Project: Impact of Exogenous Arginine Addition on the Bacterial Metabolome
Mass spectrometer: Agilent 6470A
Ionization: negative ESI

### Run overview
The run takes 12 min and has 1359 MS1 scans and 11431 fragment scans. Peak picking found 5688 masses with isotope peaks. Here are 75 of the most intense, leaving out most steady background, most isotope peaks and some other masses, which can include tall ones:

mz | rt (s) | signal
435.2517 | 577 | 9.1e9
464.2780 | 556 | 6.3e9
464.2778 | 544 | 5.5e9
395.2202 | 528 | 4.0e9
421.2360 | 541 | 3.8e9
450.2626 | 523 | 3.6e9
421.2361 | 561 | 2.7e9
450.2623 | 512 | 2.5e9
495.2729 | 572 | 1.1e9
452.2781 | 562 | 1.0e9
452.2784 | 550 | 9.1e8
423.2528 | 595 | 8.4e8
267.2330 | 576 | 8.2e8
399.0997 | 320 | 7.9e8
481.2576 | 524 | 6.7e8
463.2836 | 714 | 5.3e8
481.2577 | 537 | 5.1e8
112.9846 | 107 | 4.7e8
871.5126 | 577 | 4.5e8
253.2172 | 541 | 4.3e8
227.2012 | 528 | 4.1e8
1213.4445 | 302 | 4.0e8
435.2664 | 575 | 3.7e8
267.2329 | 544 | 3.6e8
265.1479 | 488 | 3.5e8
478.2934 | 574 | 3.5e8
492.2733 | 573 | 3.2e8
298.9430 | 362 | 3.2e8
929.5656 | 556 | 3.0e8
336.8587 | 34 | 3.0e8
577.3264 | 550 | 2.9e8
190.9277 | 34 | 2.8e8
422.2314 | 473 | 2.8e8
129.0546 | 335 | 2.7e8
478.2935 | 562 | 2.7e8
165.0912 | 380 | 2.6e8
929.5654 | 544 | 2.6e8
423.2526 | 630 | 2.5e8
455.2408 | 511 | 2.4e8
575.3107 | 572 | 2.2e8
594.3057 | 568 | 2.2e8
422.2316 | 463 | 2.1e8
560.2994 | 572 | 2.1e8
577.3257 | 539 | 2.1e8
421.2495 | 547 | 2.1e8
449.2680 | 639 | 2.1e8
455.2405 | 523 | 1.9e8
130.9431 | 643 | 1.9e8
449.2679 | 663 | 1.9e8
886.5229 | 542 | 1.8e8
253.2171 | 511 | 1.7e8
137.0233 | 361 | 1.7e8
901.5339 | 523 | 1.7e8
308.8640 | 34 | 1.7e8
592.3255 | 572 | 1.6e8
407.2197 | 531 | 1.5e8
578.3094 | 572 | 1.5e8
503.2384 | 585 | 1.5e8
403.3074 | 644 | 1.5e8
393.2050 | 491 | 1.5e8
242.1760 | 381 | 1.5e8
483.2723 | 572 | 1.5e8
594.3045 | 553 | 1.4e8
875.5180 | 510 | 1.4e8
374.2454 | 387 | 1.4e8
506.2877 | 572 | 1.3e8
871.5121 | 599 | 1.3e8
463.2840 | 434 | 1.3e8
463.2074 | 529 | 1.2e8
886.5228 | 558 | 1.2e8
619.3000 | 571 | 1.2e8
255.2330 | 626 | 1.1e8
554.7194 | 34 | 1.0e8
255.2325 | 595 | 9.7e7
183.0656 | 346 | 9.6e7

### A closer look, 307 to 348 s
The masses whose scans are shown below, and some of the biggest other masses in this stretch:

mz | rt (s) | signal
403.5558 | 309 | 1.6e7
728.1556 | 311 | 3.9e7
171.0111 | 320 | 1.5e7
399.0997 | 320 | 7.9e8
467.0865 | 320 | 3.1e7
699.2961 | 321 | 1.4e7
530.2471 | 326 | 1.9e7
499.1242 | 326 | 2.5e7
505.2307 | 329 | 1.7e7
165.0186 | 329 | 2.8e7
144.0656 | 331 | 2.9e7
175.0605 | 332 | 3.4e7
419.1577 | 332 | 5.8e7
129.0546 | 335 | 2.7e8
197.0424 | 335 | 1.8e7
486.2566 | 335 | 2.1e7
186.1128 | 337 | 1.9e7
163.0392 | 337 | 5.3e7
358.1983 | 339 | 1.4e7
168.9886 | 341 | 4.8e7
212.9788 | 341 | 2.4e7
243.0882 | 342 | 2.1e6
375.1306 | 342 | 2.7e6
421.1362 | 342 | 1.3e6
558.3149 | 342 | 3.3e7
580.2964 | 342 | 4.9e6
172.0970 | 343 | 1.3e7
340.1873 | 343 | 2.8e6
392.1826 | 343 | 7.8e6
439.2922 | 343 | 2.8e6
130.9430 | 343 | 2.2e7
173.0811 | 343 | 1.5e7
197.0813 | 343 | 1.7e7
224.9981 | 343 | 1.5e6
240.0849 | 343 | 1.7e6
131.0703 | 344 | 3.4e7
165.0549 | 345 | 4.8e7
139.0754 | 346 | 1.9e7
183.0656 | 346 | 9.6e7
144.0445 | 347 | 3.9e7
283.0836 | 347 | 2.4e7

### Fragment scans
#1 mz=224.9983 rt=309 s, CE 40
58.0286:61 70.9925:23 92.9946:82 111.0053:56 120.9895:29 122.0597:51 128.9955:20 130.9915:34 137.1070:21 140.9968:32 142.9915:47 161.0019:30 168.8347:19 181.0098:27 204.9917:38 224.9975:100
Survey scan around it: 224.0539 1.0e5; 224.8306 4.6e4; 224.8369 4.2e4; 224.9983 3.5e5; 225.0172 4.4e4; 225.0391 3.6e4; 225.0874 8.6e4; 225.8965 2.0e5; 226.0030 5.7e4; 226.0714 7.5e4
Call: Ion formula C5H3F6O3-; adduct and structure open. A better scan would help confirm this.
Annotated peaks:
- 224.9975 C5H3F6O3- precursor
- 204.9917 C5H2F5O3- loss of HF
- 161.0019 C4H2F5O- loss of CHFO2
- 142.9915 C4F5- loss of CH3FO3
- 140.9968 C4HF4O- loss of CH2F2O2
- 130.9915 C3F5- loss of C2H3FO3
- 128.9955 C3HF4O- loss of C2H2F2O2
- 120.9895 C4F3O-
- 111.0053 C3H2F3O-
- 92.9946 C3F3-
- 70.9925 C3FO-

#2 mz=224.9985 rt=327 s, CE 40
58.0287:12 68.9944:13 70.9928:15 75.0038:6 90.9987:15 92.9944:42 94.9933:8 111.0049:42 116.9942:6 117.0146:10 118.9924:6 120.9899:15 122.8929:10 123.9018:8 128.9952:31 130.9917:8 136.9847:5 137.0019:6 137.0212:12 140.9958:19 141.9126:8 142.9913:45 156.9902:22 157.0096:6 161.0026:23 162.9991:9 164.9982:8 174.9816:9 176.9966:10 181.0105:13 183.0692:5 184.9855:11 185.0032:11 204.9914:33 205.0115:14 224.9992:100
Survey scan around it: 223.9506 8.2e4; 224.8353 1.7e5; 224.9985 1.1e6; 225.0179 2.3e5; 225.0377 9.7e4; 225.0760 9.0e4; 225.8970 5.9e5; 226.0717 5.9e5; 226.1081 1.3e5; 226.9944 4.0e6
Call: Best ion formula, uncertain: C5H3F6O3-.
Annotated peaks:
- 224.9992 C5H3F6O3- precursor
- 204.9914 C5H2F5O3- loss of HF
- 176.9966 C4H2F5O2- loss of CHFO
- 174.9816 C4F5O2- loss of CH3FO
- 161.0026 C4H2F5O- loss of CHFO2
- 156.9902 C4HF4O2- loss of CH2F2O
- 142.9913 C4F5- loss of CH3FO3
- 140.9958 C4HF4O- loss of CH2F2O2
- 136.9847 C4F3O2-
- 130.9917 C3F5- loss of C2H3FO3
- 128.9952 C3HF4O- loss of C2H2F2O2
- 120.9899 C4F3O-
- 117.0146 C5H3F2O-
- 116.9942 C5F3-
- 111.0049 C3H2F3O-
- 92.9944 C3F3-
- 90.9987 C3HF2O-
- 75.0038 C3HF2-
- 70.9928 C3FO-
- 68.9944 CF3-

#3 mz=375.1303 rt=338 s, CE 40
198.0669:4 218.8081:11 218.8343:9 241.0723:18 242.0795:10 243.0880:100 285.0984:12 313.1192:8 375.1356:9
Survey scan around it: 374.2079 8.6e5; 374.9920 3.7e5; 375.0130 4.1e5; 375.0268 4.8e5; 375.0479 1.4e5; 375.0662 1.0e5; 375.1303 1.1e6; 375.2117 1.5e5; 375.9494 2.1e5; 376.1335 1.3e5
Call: Ion C17H19N4O6-, likely [M-H]- of C17H20N4O6; structure open. The spectrum may be mixed.
Annotated peaks:
- 285.0984 C14H13N4O3- loss of C3H6O3
- 243.0880 C12H11N4O2-
- 241.0723 C12H9N4O2-
- 198.0669 C11H8N3O-

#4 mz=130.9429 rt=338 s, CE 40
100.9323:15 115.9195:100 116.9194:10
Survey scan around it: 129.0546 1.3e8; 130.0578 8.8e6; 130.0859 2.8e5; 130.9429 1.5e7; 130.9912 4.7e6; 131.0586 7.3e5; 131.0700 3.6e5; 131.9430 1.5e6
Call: Likely inorganic or metal-containing ion.

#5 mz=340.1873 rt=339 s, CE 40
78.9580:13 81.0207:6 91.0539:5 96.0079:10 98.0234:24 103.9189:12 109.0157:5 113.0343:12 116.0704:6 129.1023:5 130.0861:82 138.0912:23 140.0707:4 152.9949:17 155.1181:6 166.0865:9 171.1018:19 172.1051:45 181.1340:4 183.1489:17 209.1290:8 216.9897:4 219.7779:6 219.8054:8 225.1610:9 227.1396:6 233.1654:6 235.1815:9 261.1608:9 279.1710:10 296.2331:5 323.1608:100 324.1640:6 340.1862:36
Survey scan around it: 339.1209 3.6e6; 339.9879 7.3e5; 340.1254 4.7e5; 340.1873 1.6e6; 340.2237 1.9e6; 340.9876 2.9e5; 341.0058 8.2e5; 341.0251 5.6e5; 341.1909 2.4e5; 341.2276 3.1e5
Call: Best ion formula, uncertain: C16H26N3O5-. A better scan would help confirm this. The spectrum may be mixed.
Annotated peaks:
- 340.1862 C16H26N3O5- precursor
- 323.1608 C16H23N2O5- loss of NH3
- 279.1710 C15H23N2O3- loss of CH3NO2
- 261.1608 C15H21N2O2- loss of CH5NO3
- 235.1815 C14H23N2O-
- 233.1654 C14H21N2O-
- 227.1396 C11H19N2O3-
- 209.1290 C11H17N2O2-
- 183.1489 C10H19N2O-
- 181.1340 C10H17N2O-
- 171.1018 C9H15O3-
- 166.0865 C9H12NO2-
- 155.1181 C8H15N2O-
- 140.0707 C7H10NO2-
- 138.0912 C8H12NO-
- 130.0861 C6H12NO2-
- 129.1023 C6H13N2O-
- 116.0704 C5H10NO2-
- 113.0343 C4H5N2O2-
- 98.0234 C4H4NO2-
- 96.0079 C4H2NO2-
- 91.0539 C7H7-

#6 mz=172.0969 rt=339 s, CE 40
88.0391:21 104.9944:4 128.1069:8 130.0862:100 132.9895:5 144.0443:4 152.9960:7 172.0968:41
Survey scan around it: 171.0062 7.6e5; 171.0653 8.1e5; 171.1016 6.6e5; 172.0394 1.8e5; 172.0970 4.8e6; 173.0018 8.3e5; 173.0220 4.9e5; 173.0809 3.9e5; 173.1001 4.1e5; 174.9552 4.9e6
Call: Ion formula C8H14NO3-; adduct and structure open. Likely class: Carboxylic acids and derivatives. A better scan would help confirm this.
Annotated peaks:
- 172.0968 C8H14NO3- precursor
- 130.0862 C6H12NO2- loss of C2H2O
- 128.1069 C7H14NO- loss of CO2
- 88.0391 C3H6NO2- loss of C5H8O

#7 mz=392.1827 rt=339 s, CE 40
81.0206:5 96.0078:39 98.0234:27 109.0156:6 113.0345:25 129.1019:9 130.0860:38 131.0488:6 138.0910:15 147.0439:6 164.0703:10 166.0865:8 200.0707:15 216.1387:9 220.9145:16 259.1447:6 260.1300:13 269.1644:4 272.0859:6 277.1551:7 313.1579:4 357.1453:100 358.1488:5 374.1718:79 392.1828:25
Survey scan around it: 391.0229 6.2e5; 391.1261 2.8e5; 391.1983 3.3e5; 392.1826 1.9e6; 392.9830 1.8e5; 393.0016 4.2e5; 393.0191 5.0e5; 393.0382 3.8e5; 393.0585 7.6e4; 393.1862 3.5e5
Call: [M-H]- of C19H27N3O6; a weak lead is Asp-Phe-Ile, CCC(C)C(NC(=O)C(Cc1ccccc1)NC(=O)C(N)CC(=O)O)C(=O)O or something close to it.
Annotated peaks:
- 392.1828 C19H26N3O6- precursor
- 374.1718 C19H24N3O5- loss of H2O
- 357.1453 C19H21N2O5- loss of H2O + NH3
- 277.1551 C15H21N2O3-
- 272.0859 C10H14N3O6-
- 269.1644 C17H21N2O-
- 260.1300 C18H16N2-•
- 259.1447 C15H19N2O2-
- 216.1387 C14H18NO-
- 200.0707 C12H10NO2-
- 166.0865 C9H12NO2-
- 164.0703 C9H10NO2-
- 147.0439 C9H7O2-
- 138.0910 C8H12NO-
- 131.0488 C9H7O-
- 130.0860 C6H12NO2-
- 129.1019 C6H13N2O-
- 113.0345 C4H5N2O2-
- 98.0234 C4H4NO2-
- 96.0078 C4H2NO2-

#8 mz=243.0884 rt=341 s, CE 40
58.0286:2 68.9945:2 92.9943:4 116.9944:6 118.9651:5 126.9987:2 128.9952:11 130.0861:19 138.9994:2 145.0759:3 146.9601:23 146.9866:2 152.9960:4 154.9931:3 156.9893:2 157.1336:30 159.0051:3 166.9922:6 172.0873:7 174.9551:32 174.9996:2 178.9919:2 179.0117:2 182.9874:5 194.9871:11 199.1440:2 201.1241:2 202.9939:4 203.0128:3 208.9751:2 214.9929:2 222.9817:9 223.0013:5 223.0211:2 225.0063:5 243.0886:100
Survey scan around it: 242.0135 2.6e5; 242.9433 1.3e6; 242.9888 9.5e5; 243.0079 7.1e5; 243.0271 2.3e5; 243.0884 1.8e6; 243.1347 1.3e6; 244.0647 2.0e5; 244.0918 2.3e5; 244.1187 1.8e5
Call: Best ion formula, uncertain: C12H11N4O2-. The spectrum may be mixed.

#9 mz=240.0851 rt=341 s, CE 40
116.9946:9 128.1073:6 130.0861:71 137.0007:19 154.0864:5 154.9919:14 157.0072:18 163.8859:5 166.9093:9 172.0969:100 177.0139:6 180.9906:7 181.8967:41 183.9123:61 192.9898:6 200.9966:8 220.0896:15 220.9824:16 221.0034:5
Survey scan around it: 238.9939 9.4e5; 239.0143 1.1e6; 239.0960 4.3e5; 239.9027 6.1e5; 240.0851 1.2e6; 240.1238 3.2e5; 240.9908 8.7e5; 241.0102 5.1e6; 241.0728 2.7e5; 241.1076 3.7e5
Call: Ion C9H15NNaO5-, likely [M-H+HCOONa]- of C8H15NO3; structure open. Likely class: Carboxylic acids and derivatives. This ion alone may not settle the call.
Annotated peaks:
- 172.0969 C8H14NO3- loss of CHNaO2
- 154.0864 C8H12NO2- loss of CH3NaO3
- 130.0861 C6H12NO2-
- 128.1073 C7H14NO-

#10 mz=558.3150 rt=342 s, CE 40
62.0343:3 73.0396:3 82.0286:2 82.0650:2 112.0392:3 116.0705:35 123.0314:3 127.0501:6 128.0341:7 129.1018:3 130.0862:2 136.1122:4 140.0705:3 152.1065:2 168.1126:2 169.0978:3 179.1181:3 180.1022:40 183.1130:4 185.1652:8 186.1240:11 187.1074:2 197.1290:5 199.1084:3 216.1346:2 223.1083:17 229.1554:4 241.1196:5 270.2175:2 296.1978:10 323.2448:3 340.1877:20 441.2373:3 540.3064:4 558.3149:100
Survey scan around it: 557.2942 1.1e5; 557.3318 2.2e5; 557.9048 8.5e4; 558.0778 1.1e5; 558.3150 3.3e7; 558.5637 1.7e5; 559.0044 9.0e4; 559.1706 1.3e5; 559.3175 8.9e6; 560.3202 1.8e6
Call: Ion C25H44N5O9-, likely [M-H]- of C25H45N5O9; structure open.
Annotated peaks:
- 558.3149 C25H44N5O9- precursor
- 270.2175 C14H28N3O2-
- 241.1196 C14H15N3O-•
- 229.1554 C11H21N2O3-
- 223.1083 C11H15N2O3-
- 216.1346 C9H18N3O3-
- 199.1084 C9H15N2O3-
- 197.1290 C10H17N2O2-
- 187.1074 C8H15N2O3-
- 186.1240 C8H16N3O2-
- 185.1652 C10H21N2O-
- 183.1130 C9H15N2O2-
- 180.1022 C10H14NO2-
- 179.1181 C10H15N2O-
- 169.0978 C8H13N2O2-
- 168.1126 C8H14N3O-
- 152.1065 C9H14NO-
- 140.0705 C7H10NO2-
- 136.1122 C9H14N-
- 130.0862 C6H12NO2-
- 129.1018 C6H13N2O-
- 128.0341 C5H6NO3-
- 127.0501 C5H7N2O2-
- 123.0314 C4H3N4O-
- 116.0705 C5H10NO2-
- 112.0392 C5H6NO2-
- 82.0650 C5H8N-
- 82.0286 C4H4NO-
- 73.0396 C2H5N2O-

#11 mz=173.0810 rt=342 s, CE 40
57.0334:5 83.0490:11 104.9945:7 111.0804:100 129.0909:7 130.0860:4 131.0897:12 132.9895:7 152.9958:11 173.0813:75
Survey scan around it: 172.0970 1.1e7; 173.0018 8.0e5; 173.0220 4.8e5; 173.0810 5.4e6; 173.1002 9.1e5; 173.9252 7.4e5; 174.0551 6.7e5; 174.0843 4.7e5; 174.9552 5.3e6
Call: [M-H]- of C8H14O4, probably Suberic acid, O=C(O)CCCCCCC(=O)O. Likely class: Fatty Acyls. A better scan would help confirm this.
Structure candidates for C8H14O4 [M-H]-, most likely first:
- Suberic acid, O=C(O)CCCCCCC(=O)O: 0.74
- not listed: 0.26
Annotated peaks:
- 173.0813 C8H13O4- precursor
- 129.0909 C7H13O2- loss of CO2
- 111.0804 C7H11O- loss of CH2O3
- 83.0490 C5H7O- loss of C3H6O3
- 57.0334 C3H5O-

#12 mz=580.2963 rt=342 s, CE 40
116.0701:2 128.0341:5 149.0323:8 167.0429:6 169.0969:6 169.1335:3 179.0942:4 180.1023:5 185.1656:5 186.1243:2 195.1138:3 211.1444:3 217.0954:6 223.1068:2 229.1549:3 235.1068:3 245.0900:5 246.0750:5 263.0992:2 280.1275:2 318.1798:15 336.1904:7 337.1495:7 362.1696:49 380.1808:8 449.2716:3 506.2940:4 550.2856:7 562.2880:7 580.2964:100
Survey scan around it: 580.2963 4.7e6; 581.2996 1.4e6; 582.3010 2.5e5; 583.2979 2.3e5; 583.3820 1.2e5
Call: Comes out with scan 10, and the two masses fit one molecule, C25H45N5O9, as [M-H]- there and [M+Na-2H]- here. So this ion is probably C25H43N5NaO9-.
Annotated peaks:
- 580.2964 C25H43N5NaO9- precursor
- 550.2856 C24H41N5NaO8- loss of CH2O
- 380.1808 C18H26N3O6-
- 235.1068 C12H15N2O3-
- 223.1068 C11H15N2O3-
- 185.1656 C10H21N2O-
- 180.1023 C10H14NO2-
- 169.1335 C9H17N2O-
- 169.0969 C8H13N2O2-
- 167.0429 C5H8N2NaO3-
- 149.0323 C5H6N2NaO2-
- 128.0341 C5H6NO3-
- 116.0701 C5H10NO2-

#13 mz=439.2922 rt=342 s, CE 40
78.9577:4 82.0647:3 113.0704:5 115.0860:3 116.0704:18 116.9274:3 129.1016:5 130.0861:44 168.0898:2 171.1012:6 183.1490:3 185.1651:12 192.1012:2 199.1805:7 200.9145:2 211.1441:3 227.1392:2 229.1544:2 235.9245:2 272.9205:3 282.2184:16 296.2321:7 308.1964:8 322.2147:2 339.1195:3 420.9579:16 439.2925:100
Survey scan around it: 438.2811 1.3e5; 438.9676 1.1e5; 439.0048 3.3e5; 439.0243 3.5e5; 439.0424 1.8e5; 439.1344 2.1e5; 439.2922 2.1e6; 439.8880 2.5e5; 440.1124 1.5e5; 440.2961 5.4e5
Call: Ion C22H39N4O5-, likely [M-H]- of C22H40N4O5; structure open.
Annotated peaks:
- 439.2925 C22H39N4O5- precursor
- 308.1964 C16H26N3O3-
- 296.2321 C16H30N3O2-
- 229.1544 C11H21N2O3-
- 227.1392 C11H19N2O3-
- 211.1441 C11H19N2O2-
- 199.1805 C11H23N2O-
- 192.1012 C11H14NO2-
- 185.1651 C10H21N2O-
- 183.1490 C10H19N2O-
- 171.1012 C9H15O3-
- 130.0861 C6H12NO2-
- 129.1016 C6H13N2O-
- 116.0704 C5H10NO2-
- 115.0860 C5H11N2O-
- 113.0704 C5H9N2O-
- 82.0647 C5H8N-

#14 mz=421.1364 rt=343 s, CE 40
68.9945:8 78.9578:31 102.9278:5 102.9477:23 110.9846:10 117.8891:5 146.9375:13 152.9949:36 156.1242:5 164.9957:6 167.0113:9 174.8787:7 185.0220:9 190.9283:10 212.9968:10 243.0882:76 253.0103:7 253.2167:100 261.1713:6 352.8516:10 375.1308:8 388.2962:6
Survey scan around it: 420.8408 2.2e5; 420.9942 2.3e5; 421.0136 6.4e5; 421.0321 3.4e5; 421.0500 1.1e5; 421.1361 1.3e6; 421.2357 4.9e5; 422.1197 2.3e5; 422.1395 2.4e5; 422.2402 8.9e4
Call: Appears at about the same time as scan 3, and together they fit one molecule, C17H20N4O6, as [M-H]- there and [M+HCOO]- here. The ion is then C18H21N4O8-.

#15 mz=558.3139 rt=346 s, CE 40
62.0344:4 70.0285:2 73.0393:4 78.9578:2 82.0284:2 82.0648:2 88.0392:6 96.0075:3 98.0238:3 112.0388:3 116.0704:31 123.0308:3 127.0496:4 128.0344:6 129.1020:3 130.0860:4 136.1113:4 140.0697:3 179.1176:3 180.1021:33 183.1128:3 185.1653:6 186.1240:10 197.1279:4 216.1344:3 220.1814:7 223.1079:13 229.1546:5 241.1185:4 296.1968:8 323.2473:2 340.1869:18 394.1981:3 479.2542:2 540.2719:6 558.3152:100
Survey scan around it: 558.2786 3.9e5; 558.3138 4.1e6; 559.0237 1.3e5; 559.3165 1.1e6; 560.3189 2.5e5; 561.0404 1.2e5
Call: Unassigned.

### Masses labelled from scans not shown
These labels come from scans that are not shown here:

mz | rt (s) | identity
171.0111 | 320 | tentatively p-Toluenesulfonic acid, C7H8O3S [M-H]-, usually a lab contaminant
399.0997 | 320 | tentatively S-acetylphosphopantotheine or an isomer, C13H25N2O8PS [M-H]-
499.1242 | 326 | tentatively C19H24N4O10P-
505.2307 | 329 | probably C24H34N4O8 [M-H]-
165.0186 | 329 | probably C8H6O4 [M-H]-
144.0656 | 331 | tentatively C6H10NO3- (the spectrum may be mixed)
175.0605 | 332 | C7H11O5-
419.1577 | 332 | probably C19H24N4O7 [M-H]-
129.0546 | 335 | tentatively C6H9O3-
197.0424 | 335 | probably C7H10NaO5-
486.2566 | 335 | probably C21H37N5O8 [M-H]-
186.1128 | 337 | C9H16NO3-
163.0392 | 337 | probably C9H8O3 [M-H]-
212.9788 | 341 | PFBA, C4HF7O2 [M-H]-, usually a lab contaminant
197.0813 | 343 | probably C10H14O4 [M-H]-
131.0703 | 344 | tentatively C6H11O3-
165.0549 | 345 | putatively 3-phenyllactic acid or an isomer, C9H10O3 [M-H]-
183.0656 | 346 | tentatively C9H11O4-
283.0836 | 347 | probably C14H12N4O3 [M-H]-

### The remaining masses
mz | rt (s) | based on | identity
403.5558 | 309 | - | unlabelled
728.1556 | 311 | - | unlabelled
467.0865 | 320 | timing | probably [M-H+HCOONa]- of the molecule that gives 399.0997 (tentatively S-acetylphosphopantotheine or an isomer)
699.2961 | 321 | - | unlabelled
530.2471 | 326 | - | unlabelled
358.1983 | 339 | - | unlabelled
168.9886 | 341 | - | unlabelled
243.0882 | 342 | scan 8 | tentatively C12H11N4O2- (the spectrum may be mixed)
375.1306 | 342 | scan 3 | probably C17H20N4O6 [M-H]- (the spectrum may be mixed)
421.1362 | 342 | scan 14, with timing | probably [M+HCOO]- of the molecule that gives 375.1306 (C17H20N4O6)
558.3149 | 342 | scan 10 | probably C25H45N5O9 [M-H]-
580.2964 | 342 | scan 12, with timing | probably [M+Na-2H]- of the molecule that gives 558.3149 (C25H45N5O9)
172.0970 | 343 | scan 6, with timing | probably [M-H]- of the molecule that gives 240.0849 (C8H15NO3)
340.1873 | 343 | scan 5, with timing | C16H26N3O5-, probably an in-source fragment of the molecule that gives 558.3149 (C25H45N5O9)
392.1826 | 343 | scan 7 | tentatively Asp-Phe-Ile or an isomer, C19H27N3O6 [M-H]-
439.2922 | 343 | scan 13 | probably C22H40N4O5 [M-H]-
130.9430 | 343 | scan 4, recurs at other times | probably an inorganic or metal-containing ion (perhaps background, or a peak's tail)
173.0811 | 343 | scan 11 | likely Suberic acid, C8H14O4 [M-H]-
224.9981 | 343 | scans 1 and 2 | probably C5H3F6O3-
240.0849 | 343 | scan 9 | probably C8H15NO3 [M-H+HCOONa]-
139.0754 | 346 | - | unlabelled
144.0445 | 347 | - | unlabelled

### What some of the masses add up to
- At 320 s, 2 masses probably come from one molecule, tentatively S-acetylphosphopantotheine or an isomer (C13H25N2O8PS): 399.0997 [M-H]- and 467.0865 [M-H+HCOONa]-.
- At 342 s, 3 masses probably come from one molecule, C25H45N5O9: 558.3149 [M-H]-, 580.2964 [M+Na-2H]- and 340.1873 fragment.
- At 342 s, 2 masses probably come from one molecule, C17H20N4O6: 375.1306 [M-H]- and 421.1362 [M+HCOO]-.
- At 343 s, 2 masses probably come from one molecule, C8H15NO3: 240.0849 [M-H+HCOONa]- and 172.0970 [M-H]-.